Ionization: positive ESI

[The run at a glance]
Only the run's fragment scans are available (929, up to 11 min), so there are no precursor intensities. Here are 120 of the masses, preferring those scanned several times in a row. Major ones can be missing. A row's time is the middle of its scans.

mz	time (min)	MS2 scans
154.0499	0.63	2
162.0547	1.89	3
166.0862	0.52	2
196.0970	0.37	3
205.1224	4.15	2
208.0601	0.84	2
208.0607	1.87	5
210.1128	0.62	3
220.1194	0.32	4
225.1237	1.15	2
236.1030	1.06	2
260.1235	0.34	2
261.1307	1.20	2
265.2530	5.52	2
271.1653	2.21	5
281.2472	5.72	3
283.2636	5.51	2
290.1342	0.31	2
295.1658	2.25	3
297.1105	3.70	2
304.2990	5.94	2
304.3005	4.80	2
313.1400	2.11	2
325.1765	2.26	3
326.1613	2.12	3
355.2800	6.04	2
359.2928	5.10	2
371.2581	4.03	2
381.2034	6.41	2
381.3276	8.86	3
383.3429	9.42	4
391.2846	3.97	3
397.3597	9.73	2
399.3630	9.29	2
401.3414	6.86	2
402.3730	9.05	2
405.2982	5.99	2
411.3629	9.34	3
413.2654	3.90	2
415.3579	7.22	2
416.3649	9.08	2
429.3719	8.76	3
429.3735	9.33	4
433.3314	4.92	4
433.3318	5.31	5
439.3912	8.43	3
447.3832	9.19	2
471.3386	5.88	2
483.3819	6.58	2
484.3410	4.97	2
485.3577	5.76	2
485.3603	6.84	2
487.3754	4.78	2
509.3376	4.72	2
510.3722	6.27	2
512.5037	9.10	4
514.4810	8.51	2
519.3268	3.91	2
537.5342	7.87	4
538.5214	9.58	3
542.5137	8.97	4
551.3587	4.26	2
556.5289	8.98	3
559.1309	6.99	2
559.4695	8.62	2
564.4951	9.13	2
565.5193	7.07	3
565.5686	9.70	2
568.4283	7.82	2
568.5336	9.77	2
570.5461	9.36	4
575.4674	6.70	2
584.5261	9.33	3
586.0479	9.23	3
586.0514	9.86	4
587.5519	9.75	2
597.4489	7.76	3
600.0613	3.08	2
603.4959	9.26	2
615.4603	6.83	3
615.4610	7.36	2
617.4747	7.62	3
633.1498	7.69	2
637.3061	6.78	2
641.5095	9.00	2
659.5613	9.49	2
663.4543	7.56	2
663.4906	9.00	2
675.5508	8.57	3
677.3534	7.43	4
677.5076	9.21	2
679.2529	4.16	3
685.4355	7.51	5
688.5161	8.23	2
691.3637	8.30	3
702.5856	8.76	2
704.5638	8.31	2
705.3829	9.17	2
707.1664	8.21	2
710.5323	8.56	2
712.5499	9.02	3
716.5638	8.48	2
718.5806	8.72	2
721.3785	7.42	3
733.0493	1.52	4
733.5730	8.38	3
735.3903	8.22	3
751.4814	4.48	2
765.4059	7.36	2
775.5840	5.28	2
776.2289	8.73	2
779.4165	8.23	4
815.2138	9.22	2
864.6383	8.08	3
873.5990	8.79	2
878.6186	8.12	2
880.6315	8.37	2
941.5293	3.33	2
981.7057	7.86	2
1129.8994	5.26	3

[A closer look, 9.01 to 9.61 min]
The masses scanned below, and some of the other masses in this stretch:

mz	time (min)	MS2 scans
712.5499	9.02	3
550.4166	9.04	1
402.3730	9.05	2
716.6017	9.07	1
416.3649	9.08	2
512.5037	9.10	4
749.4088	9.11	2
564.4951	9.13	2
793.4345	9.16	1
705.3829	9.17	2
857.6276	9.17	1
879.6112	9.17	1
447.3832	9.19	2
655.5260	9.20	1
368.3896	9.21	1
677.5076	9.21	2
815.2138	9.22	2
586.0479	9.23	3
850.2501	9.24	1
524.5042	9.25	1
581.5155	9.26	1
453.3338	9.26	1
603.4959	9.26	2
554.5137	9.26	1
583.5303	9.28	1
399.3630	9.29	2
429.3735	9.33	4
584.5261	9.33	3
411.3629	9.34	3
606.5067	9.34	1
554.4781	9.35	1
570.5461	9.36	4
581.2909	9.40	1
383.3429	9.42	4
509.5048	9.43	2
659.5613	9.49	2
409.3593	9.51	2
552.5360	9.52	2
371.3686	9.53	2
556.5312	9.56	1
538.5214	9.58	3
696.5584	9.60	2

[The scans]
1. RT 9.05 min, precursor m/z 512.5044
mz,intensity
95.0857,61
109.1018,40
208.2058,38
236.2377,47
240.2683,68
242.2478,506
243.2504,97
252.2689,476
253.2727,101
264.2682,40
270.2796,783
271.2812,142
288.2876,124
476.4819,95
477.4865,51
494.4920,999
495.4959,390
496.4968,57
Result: Likely formula C32H65NO3 ([M+H]+, ion C32H66NO3+). Estimated probability 1.00.
Peaks: 494.4920 = C32H64NO2+; 476.4819 = C32H62NO+; 288.2876 = C17H38NO2+; 270.2796 = C17H36NO+; 252.2689 = C17H34N+; 242.2478 = C15H32NO+; 240.2683 = C16H34N+; 236.2377 = C16H30N+; 95.0857 = C7H11+

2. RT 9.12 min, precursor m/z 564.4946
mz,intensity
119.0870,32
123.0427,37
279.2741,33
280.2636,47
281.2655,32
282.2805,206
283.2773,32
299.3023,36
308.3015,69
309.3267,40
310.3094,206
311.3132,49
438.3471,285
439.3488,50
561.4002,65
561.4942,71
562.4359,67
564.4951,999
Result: Composition C33H67NNaO4+; not identified further. Another ion of the same compound would help confirm this.

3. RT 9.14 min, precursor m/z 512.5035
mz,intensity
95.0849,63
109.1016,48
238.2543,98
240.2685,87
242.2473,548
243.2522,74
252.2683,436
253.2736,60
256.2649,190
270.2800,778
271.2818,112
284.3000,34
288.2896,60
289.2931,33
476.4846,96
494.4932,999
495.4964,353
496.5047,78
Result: Likely formula C32H65NO3 ([M+H]+, ion C32H66NO3+). Estimated probability 0.99.
Peaks: 494.4932 = C32H64NO2+; 476.4846 = C32H62NO+; 288.2896 = C17H38NO2+; 270.2800 = C17H36NO+; 256.2649 = C16H34NO+; 252.2683 = C17H34N+; 242.2473 = C15H32NO+; 240.2685 = C16H34N+; 238.2543 = C16H32N+; 109.1016 = C8H13+; 95.0849 = C7H11+

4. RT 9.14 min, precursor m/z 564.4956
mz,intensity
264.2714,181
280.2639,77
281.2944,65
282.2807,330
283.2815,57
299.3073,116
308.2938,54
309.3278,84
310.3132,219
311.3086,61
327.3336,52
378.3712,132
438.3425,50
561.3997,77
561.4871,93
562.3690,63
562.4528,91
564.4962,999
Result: Composition C33H67NNaO4+; not identified further. Another ion of the same compound would help confirm this.

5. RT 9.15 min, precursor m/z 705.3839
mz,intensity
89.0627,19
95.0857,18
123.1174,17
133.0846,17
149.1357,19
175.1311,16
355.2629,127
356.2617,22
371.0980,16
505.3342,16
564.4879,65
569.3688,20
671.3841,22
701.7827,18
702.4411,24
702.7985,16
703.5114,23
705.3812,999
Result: By mass alone: 123.1174 C9H15+, 95.0857 C7H11+.

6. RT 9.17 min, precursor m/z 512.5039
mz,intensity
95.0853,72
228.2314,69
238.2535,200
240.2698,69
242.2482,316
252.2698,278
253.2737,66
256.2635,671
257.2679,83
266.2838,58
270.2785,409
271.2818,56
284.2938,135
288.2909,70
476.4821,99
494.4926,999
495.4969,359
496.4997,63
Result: Likely formula C32H65NO3 ([M+H]+, ion C32H66NO3+). Estimated probability 0.96. Class: Sphingolipids.
Peaks: 494.4926 = C32H64NO2+; 476.4821 = C32H62NO+; 288.2909 = C17H38NO2+; 284.2938 = C18H38NO+; 270.2785 = C17H36NO+; 266.2838 = C18H36N+; 256.2635 = C16H34NO+; 252.2698 = C17H34N+; 242.2482 = C15H32NO+; 240.2698 = C16H34N+; 238.2535 = C16H32N+; 228.2314 = C14H30NO+; 95.0853 = C7H11+

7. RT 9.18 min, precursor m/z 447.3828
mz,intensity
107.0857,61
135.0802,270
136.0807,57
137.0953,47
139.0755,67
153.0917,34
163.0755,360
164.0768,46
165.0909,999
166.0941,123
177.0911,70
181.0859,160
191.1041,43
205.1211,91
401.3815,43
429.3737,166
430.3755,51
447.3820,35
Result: Composition C29H51O3+; not identified further. Estimated probability 1.00.
Peaks: 447.3820 = C29H51O3+ precursor; 429.3737 = C29H49O2+; 205.1211 = C13H17O2+; 181.0859 = C10H13O3+; 177.0911 = C11H13O2+; 165.0909 = C10H13O2+; 163.0755 = C10H11O2+; 139.0755 = C8H11O2+; 137.0953 = C9H13O+; 135.0802 = C9H11O+; 107.0857 = C8H11+

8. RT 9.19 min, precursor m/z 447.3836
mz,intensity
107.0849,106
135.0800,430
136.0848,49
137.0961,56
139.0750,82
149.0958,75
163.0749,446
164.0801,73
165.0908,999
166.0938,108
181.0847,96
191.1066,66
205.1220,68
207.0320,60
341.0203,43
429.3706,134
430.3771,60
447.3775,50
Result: Composition C29H51O3+; not identified further. Estimated probability 1.00. Class: Prenol lipids.
Peaks: 429.3706 = C29H49O2+; 205.1220 = C13H17O2+; 191.1066 = C12H15O2+; 181.0847 = C10H13O3+; 165.0908 = C10H13O2+; 163.0749 = C10H11O2+; 149.0958 = C10H13O+; 139.0750 = C8H11O2+; 137.0961 = C9H13O+; 135.0800 = C9H11O+; 107.0849 = C8H11+

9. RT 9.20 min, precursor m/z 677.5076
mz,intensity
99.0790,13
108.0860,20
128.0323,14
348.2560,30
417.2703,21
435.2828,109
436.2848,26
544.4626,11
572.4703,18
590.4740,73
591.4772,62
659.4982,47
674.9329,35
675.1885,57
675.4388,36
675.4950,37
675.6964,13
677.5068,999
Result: Likely formula C37H70N2O7 ([M+Na]+, ion C37H70N2NaO7+). Estimated probability 0.94. Class: Carboxylic acids and derivatives.
Chance of each structure for C37H70N2O7 [M+Na]+: 48% CC(C)CCCCCCCCCCCC(=O)OC(CCCCCCCCCCCC(C)C)CC(=O)NCC(=O)NC(CO)C(=O)O; 11% NAGlySer 15:0/17:0, CCCCCCCCCCCCCCC(=O)OC(CCCCCCCC)CCCCCCCC(=O)NCC(=O)NC(CO)C(=O)O; 6% CCCC(C)CCCCCCCCCC(CC(=O)NCC(=O)NC(CO)C(=O)O)OC(=O)CCCCCCCCCCCC(C)C; 35% something else
Peaks: 677.5068 = C37H70N2NaO7+ precursor; 659.4982 = C37H68N2NaO6+; 591.4772 = C35H63N2O5+; 572.4703 = C36H62NO4+; 435.2828 = C22H40N2NaO5+; 417.2703 = C22H38N2NaO4+; 128.0323 = C3H7NNaO3+

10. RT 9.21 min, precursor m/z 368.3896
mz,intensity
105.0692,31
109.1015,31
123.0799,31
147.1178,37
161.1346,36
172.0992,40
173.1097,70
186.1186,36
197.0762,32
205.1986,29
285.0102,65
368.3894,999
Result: Tentative composition C24H50NO+. This scan alone may not settle the call.

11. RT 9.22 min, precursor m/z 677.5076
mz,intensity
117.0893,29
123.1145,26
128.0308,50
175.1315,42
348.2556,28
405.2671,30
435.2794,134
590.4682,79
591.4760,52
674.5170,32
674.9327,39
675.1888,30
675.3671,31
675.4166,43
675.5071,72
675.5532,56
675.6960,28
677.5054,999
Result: Likely formula C37H70N2O7 ([M+Na]+, ion C37H70N2NaO7+). This scan alone may not settle the call. Estimated probability 0.93.
Chance of each structure for C37H70N2O7 [M+Na]+: 43% CC(C)CCCCCCCCCCCC(=O)OC(CCCCCCCCCCCC(C)C)CC(=O)NCC(=O)NC(CO)C(=O)O; 6% NAGlySer 15:0/17:0, CCCCCCCCCCCCCCC(=O)OC(CCCCCCCC)CCCCCCCC(=O)NCC(=O)NC(CO)C(=O)O; 4% CCCC(C)CCCCCCCCCC(CC(=O)NCC(=O)NC(CO)C(=O)O)OC(=O)CCCCCCCCCCCC(C)C; 47% something else
Peaks: 677.5054 = C37H70N2NaO7+ precursor; 435.2794 = C22H40N2NaO5+; 175.1315 = C9H19O3+; 128.0308 = C3H7NNaO3+

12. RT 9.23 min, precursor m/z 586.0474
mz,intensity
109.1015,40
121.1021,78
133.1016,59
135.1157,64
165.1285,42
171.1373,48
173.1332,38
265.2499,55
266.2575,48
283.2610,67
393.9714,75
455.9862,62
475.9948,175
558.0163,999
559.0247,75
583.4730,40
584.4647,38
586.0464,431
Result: Losses from the precursor: C2H4 to 558.0163. By mass alone: 133.1016 C10H13+, 121.1021 C9H13+.

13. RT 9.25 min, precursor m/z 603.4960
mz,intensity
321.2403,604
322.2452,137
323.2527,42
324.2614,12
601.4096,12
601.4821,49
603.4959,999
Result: Likely formula C36H68O5 ([M+Na]+, ion C36H68NaO5+). Estimated probability 0.85.
Chance of each structure for C36H68O5 [M+Na]+: 25% 12-[(Z,12R)-12-hydroxyoctadec-9-enoyl]oxyoctadecanoic acid, CCCCCCC(O)CC=CCCCCCCCC(=O)OC(CCCCCC)CCCCCCCCCCC(=O)O; 7% [(Z,12R)-12-hydroxyoctadec-9-enoyl] 12-hydroxyoctadecanoate, CCCCCCC(O)CC=CCCCCCCCC(=O)OC(=O)CCCCCCCCCCC(O)CCCCCC; 68% something else

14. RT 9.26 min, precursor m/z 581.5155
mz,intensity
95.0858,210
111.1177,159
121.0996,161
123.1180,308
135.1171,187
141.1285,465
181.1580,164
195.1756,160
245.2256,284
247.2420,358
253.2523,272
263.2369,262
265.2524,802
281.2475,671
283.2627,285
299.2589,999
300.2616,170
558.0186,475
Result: Appears at about the same time as scan 13, and together they fit one molecule, C36H68O5, as [M+Na]+ there and [M+H]+ here. That would make the ion C36H69O5+.
Peaks: 299.2589 = C18H35O3+; 283.2627 = C18H35O2+; 281.2475 = C18H33O2+; 265.2524 = C18H33O+; 263.2369 = C18H31O+; 253.2523 = C17H33O+; 247.2420 = C18H31+; 245.2256 = C18H29+; 195.1756 = C13H23O+; 181.1580 = C12H21O+; 141.1285 = C9H17O+; 135.1171 = C10H15+; 123.1180 = C9H15+; 111.1177 = C8H15+; 95.0858 = C7H11+

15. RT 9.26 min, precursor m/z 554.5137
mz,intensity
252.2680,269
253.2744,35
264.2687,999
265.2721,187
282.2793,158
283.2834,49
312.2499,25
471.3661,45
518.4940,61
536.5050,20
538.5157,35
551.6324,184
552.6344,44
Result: Likely formula C34H67NO4 ([M+H]+, ion C34H68NO4+). Estimated probability 0.97.
Peaks: 518.4940 = C34H64NO2+; 282.2793 = C18H36NO+; 264.2687 = C18H34N+; 252.2680 = C17H34N+

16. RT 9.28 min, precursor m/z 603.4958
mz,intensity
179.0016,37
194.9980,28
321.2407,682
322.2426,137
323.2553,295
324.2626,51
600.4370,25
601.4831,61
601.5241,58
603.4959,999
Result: Tentative composition C36H68NaO5+. Estimated probability 0.80.
Chance of each structure for C36H68O5 [M+Na]+: 18% [(Z,12R)-12-hydroxyoctadec-9-enoyl] 12-hydroxyoctadecanoate, CCCCCCC(O)CC=CCCCCCCCC(=O)OC(=O)CCCCCCCCCCC(O)CCCCCC; 9% 12-(12-hydroxyoctadecanoyloxy)octadec-9-enoic acid, CCCCCCC(O)CCCCCCCCCCC(=O)OC(CC=CCCCCCCCC(=O)O)CCCCCC; 73% something else
Peaks: 603.4959 = C36H68NaO5+ precursor; 323.2553 = C18H36NaO3+

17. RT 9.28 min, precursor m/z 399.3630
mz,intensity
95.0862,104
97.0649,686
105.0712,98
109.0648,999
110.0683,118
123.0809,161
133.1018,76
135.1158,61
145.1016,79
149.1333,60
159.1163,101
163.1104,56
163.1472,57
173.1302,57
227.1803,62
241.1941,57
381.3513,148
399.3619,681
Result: Tentatively campest-4-en-3-one, CC(C)C(C)CCC(C)C1CCC2C3CCC4=CC(=O)CCC4(C)C3CCC12C (C28H46O, [M+H]+). Estimated probability 0.68.
Chance of each structure for C28H46O [M+H]+: 68% campest-4-en-3-one, CC(C)C(C)CCC(C)C1CCC2C3CCC4=CC(=O)CCC4(C)C3CCC12C; 3% CCC(C)CCCC(C)C1CCC2C3CCC4=CC(=O)CCC4(C)C3CCC12C; 29% something else
Peaks: 399.3619 = C28H47O+ precursor; 381.3513 = C28H45+; 241.1941 = C18H25+; 227.1803 = C17H23+; 163.1472 = C12H19+; 163.1104 = C11H15O+; 159.1163 = C12H15+; 149.1333 = C11H17+; 145.1016 = C11H13+; 135.1158 = C10H15+; 133.1018 = C10H13+; 123.0809 = C8H11O+; 109.0648 = C7H9O+; 105.0712 = C8H9+; 97.0649 = C6H9O+; 95.0862 = C7H11+

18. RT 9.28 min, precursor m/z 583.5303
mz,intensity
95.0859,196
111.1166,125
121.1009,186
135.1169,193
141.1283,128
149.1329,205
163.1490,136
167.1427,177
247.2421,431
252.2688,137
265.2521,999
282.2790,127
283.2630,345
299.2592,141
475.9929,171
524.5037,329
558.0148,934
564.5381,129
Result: Likely formula C36H70O5 ([M+H]+, ion C36H71O5+). This scan alone may not settle the call. Estimated probability 0.91.
Chance of each structure for C36H70O5 [M+H]+: 11% 12-(12-hydroxyoctadecanoyloxy)octadecanoic acid, CCCCCCC(O)CCCCCCCCCCC(=O)OC(CCCCCC)CCCCCCCCCCC(=O)O; 5% 12-(7-hydroxyoctadecanoyloxy)octadecanoic acid, CCCCCCCCCCCC(O)CCCCCC(=O)OC(CCCCCC)CCCCCCCCCCC(=O)O; 84% something else
Peaks: 299.2592 = C18H35O3+; 283.2630 = C18H35O2+; 265.2521 = C18H33O+; 247.2421 = C18H31+; 167.1427 = C11H19O+; 163.1490 = C12H19+; 149.1329 = C11H17+; 141.1283 = C9H17O+; 135.1169 = C10H15+; 121.1009 = C9H13+; 111.1166 = C8H15+; 95.0859 = C7H11+

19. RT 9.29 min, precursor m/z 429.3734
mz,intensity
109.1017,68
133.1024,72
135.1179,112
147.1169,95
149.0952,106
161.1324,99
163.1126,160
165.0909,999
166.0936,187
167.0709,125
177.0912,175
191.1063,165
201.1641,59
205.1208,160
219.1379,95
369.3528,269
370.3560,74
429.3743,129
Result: Tentative composition C29H49O2+. Estimated probability 0.86.
Chance of each structure: 21% C=C(C)CCCC(C)CCCC(C)CCCC1(C)CCc2c(C)c(O)c(C)c(C)c2O1 as [M+H]+; 7% Cc1c(O)c(C)c2c(c1CO)OC(C)(CCCC(C)CCCC(C)CCCC(C)C)CC2 as [M+H-H2O]+; 4% Cc1c(C)c2c(c(C)c1O)CCC(C)(CCCC(C)CCCC(C)CCCC(C)(C)O)O2 as [M+H-H2O]+; 4% Tocopherylquinone, CC1=C(C)C(=O)C(CCC(C)(O)CCCC(C)CCCC(C)CCCC(C)C)=C(C)C1=O as [M+H-H2O]+; 64% something else
Peaks: 429.3743 = C29H49O2+ precursor; 369.3528 = C27H45+; 219.1379 = C14H19O2+; 205.1208 = C13H17O2+; 201.1641 = C15H21+; 191.1063 = C12H15O2+; 177.0912 = C11H13O2+; 165.0909 = C10H13O2+; 163.1126 = C11H15O+; 161.1324 = C12H17+; 149.0952 = C10H13O+; 147.1169 = C11H15+; 135.1179 = C10H15+; 133.1024 = C10H13+; 109.1017 = C8H13+

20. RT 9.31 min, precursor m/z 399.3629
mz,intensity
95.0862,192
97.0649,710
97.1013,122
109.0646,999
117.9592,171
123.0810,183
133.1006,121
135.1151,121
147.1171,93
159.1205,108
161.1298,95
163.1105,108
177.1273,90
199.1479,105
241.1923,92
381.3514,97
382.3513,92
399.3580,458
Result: Tentatively campest-4-en-3-one, CC(C)C(C)CCC(C)C1CCC2C3CCC4=CC(=O)CCC4(C)C3CCC12C (C28H46O, [M+H]+). Estimated probability 0.66.
Chance of each structure for C28H46O [M+H]+: 66% campest-4-en-3-one, CC(C)C(C)CCC(C)C1CCC2C3CCC4=CC(=O)CCC4(C)C3CCC12C; 3% CCC(C)CCCC(C)C1CCC2C3CCC4=CC(=O)CCC4(C)C3CCC12C; 31% something else
Peaks: 399.3580 = C28H47O+ precursor; 381.3514 = C28H45+; 199.1479 = C15H19+; 177.1273 = C12H17O+; 163.1105 = C11H15O+; 147.1171 = C11H15+; 133.1006 = C10H13+; 123.0810 = C8H11O+; 109.0646 = C7H9O+; 97.1013 = C7H13+; 97.0649 = C6H9O+; 95.0862 = C7H11+

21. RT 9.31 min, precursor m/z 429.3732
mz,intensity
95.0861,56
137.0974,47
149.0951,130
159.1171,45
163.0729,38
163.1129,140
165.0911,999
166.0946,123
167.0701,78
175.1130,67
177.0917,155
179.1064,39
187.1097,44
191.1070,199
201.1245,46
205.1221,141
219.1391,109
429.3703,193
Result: Composition C29H49O2+; not identified further. Estimated probability 0.99. Class: Prenol lipids.
Chance of each structure: 12% Cc1c(C)c2c(c(C)c1O)C=CC(C)(CCCC(C)CCCC(C)CCCC(C)C)O2 as [M+H]+; 9% Tocopherylquinone, CC1=C(C)C(=O)C(CCC(C)(O)CCCC(C)CCCC(C)CCCC(C)C)=C(C)C1=O as [M+H-H2O]+; 4% Cc1c(C)c2c(c(C)c1O)CCC(C)(CCCC(C)CCCC(C)CCCC(C)(C)O)O2 as [M+H-H2O]+; 3% 13-hydroxy-alpha-tocopherol, Cc1c(C)c2c(c(C)c1O)CCC(C)(CCCC(C)CCCC(C)CCCC(C)CO)O2 as [M+H-H2O]+; 72% something else
Peaks: 429.3703 = C29H49O2+ precursor; 219.1391 = C14H19O2+; 205.1221 = C13H17O2+; 191.1070 = C12H15O2+; 177.0917 = C11H13O2+; 175.1130 = C12H15O+; 165.0911 = C10H13O2+; 163.1129 = C11H15O+; 159.1171 = C12H15+; 149.0951 = C10H13O+; 137.0974 = C9H13O+; 95.0861 = C7H11+

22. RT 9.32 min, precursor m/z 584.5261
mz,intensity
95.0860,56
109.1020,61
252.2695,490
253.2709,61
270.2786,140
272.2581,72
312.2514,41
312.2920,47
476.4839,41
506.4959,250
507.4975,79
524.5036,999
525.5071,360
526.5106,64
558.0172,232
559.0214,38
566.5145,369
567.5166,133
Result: Likely formula C35H69NO5 ([M+H]+, ion C35H70NO5+). Estimated probability 0.97.
Peaks: 566.5145 = C35H68NO4+; 524.5036 = C33H66NO3+; 506.4959 = C33H64NO2+; 476.4839 = C32H62NO+; 312.2920 = C19H38NO2+; 312.2514 = C18H34NO3+; 272.2581 = C16H34NO2+; 270.2786 = C17H36NO+; 252.2695 = C17H34N+; 109.1020 = C8H13+; 95.0860 = C7H11+

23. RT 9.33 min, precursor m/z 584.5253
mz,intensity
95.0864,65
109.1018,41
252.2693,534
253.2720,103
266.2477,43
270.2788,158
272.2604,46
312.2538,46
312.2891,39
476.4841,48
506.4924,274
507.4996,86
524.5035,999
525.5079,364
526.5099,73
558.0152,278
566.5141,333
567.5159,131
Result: Likely formula C35H69NO5 ([M+H]+, ion C35H70NO5+). Estimated probability 0.97.
Peaks: 566.5141 = C35H68NO4+; 524.5035 = C33H66NO3+; 506.4924 = C33H64NO2+; 476.4841 = C32H62NO+; 312.2538 = C18H34NO3+; 272.2604 = C16H34NO2+; 270.2788 = C17H36NO+; 266.2477 = C17H32NO+; 252.2693 = C17H34N+; 109.1018 = C8H13+; 95.0864 = C7H11+

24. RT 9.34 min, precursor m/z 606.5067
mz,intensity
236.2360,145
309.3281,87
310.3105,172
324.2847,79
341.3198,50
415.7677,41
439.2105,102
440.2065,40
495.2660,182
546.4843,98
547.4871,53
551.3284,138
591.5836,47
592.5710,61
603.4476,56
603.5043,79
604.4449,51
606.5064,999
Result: Elutes with scan 22, and the two masses fit one molecule, C35H69NO5, as [M+H]+ there and [M+Na]+ here. So this ion is probably C35H69NNaO5+.

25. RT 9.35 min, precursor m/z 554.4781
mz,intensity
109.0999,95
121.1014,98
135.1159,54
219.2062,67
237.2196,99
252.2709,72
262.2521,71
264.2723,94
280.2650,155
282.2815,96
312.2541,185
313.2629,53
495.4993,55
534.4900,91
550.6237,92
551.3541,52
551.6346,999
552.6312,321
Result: Tentative composition C33H64NO5+. Some main peaks are unassigned, so the spectrum may be mixed.

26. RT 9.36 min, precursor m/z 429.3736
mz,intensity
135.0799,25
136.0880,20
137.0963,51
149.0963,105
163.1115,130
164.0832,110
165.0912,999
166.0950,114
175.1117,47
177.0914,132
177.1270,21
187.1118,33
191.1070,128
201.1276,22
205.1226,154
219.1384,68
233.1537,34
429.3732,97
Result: Likely formula C29H48O2 ([M+H]+, ion C29H49O2+). Estimated probability 0.74. Class: Prenol lipids.
Peaks: 429.3732 = C29H49O2+ precursor; 219.1384 = C14H19O2+; 205.1226 = C13H17O2+; 191.1070 = C12H15O2+; 177.0914 = C11H13O2+; 175.1117 = C12H15O+; 165.0912 = C10H13O2+; 163.1115 = C11H15O+; 149.0963 = C10H13O+; 137.0963 = C9H13O+

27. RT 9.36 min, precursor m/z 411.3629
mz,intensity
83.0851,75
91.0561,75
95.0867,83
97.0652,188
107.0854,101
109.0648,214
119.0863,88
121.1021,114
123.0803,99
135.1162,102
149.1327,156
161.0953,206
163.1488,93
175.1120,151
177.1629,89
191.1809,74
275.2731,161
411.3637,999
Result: Tentative composition C29H47O+. Estimated probability 0.84.
Chance of each structure for C29H46O [M+H]+: 5% C=C(C)C(C)(C)CCC(C)C1CCC2C3CCC4=CC(=O)CCC4(C)C3CCC12C; 4% Stigmasta-4,22-dien-3-one, CCC(C=CC(C)C1CCC2C3CCC4=CC(=O)CCC4(C)C3CCC12C)C(C)C; 4% C=C(CCC(C)C1CCC2C3CCC4=CC(=O)CCC4(C)C3CCC12C)C(C)(C)C; 4% CCC(=CCC(C)C)C(C)C1CCC2C3CCC4=CC(=O)CCC4(C)C3CCC12C; 83% something else
Peaks: 411.3637 = C29H47O+ precursor; 275.2731 = C20H35+; 191.1809 = C14H23+; 177.1629 = C13H21+; 175.1120 = C12H15O+; 163.1488 = C12H19+; 161.0953 = C11H13O+; 149.1327 = C11H17+; 135.1162 = C10H15+; 123.0803 = C8H11O+; 121.1021 = C9H13+; 119.0863 = C9H11+; 109.0648 = C7H9O+; 107.0854 = C8H11+; 97.0652 = C6H9O+; 95.0867 = C7H11+; 83.0851 = C6H11+

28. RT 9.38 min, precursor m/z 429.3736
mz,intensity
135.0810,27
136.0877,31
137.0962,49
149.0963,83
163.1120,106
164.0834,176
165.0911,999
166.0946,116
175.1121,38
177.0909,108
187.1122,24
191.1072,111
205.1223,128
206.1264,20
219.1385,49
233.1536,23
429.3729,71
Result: Likely formula C29H48O2 ([M+H]+, ion C29H49O2+). Estimated probability 0.74.
Peaks: 429.3729 = C29H49O2+ precursor; 219.1385 = C14H19O2+; 205.1223 = C13H17O2+; 191.1072 = C12H15O2+; 177.0909 = C11H13O2+; 165.0911 = C10H13O2+; 163.1120 = C11H15O+; 149.0963 = C10H13O+; 137.0962 = C9H13O+

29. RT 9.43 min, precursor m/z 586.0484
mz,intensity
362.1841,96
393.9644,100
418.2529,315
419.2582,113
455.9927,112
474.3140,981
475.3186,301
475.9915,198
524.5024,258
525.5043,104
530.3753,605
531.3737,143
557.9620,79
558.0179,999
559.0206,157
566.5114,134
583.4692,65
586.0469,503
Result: Losses from the precursor: C2H4 to 558.0179.

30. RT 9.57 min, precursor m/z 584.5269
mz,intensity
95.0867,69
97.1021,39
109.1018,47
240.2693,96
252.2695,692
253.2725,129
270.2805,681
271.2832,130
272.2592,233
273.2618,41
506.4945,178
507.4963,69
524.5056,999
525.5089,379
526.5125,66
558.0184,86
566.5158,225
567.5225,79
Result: Likely formula C35H69NO5 ([M+H]+, ion C35H70NO5+). Estimated probability 0.99.
Peaks: 566.5158 = C35H68NO4+; 524.5056 = C33H66NO3+; 506.4945 = C33H64NO2+; 272.2592 = C16H34NO2+; 270.2805 = C17H36NO+; 252.2695 = C17H34N+; 240.2693 = C16H34N+; 109.1018 = C8H13+; 95.0867 = C7H11+

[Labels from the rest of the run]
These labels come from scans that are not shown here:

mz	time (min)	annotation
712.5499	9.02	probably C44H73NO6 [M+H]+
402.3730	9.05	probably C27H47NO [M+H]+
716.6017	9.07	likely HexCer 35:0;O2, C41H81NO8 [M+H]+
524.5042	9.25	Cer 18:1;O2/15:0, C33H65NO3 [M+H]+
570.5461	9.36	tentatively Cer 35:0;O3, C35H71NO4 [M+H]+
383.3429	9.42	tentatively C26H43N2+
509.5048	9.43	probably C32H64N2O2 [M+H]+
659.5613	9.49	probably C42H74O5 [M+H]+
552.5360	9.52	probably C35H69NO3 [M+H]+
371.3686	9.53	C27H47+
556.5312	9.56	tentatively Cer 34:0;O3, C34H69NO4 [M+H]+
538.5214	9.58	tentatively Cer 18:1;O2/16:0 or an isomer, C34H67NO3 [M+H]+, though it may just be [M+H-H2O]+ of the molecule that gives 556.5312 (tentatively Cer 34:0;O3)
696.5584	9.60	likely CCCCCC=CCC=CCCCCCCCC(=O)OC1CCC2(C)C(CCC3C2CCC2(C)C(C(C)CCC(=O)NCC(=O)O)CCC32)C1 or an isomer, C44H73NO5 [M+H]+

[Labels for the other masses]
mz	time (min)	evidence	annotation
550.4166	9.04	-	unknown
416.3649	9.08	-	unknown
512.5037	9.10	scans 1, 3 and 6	probably C32H65NO3 [M+H]+
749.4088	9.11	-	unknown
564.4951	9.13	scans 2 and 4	probably C33H67NNaO4+
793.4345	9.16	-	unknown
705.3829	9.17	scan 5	unknown
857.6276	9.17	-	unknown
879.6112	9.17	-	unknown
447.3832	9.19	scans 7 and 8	C29H51O3+
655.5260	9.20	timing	probably [M+H]+ of the molecule that gives 677.5076 (C37H70N2O7)
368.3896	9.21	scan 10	tentatively C24H50NO+
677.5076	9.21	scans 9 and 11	probably C37H70N2O7 [M+Na]+
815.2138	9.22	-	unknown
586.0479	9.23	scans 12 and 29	unknown
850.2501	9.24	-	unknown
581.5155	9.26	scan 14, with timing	probably [M+H]+ of the molecule that gives 603.4959 (C36H68O5)
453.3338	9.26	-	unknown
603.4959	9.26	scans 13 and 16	probably C36H68O5 [M+Na]+
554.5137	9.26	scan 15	probably C34H67NO4 [M+H]+
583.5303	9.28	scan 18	probably C36H70O5 [M+H]+
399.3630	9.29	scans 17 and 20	tentatively campest-4-en-3-one, C28H46O [M+H]+
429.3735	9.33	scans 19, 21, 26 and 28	probably C29H48O2 [M+H]+
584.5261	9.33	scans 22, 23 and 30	probably C35H69NO5 [M+H]+
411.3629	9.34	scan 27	tentatively C29H47O+
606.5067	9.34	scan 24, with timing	probably [M+Na]+ of the molecule that gives 584.5261 (C35H69NO5)
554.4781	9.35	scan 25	tentatively C33H64NO5+ (the spectrum may be mixed)
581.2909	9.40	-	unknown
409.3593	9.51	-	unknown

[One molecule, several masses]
- At 9.21 min, 2 masses probably come from one molecule, C37H70N2O7: 677.5076 [M+Na]+ and 655.5260 [M+H]+.
- At 9.26 min, 2 masses probably come from one molecule, C36H68O5: 603.4959 [M+Na]+ and 581.5155 [M+H]+.
- At 9.33 min, 2 masses probably come from one molecule, C35H69NO5: 584.5261 [M+H]+ and 606.5067 [M+Na]+.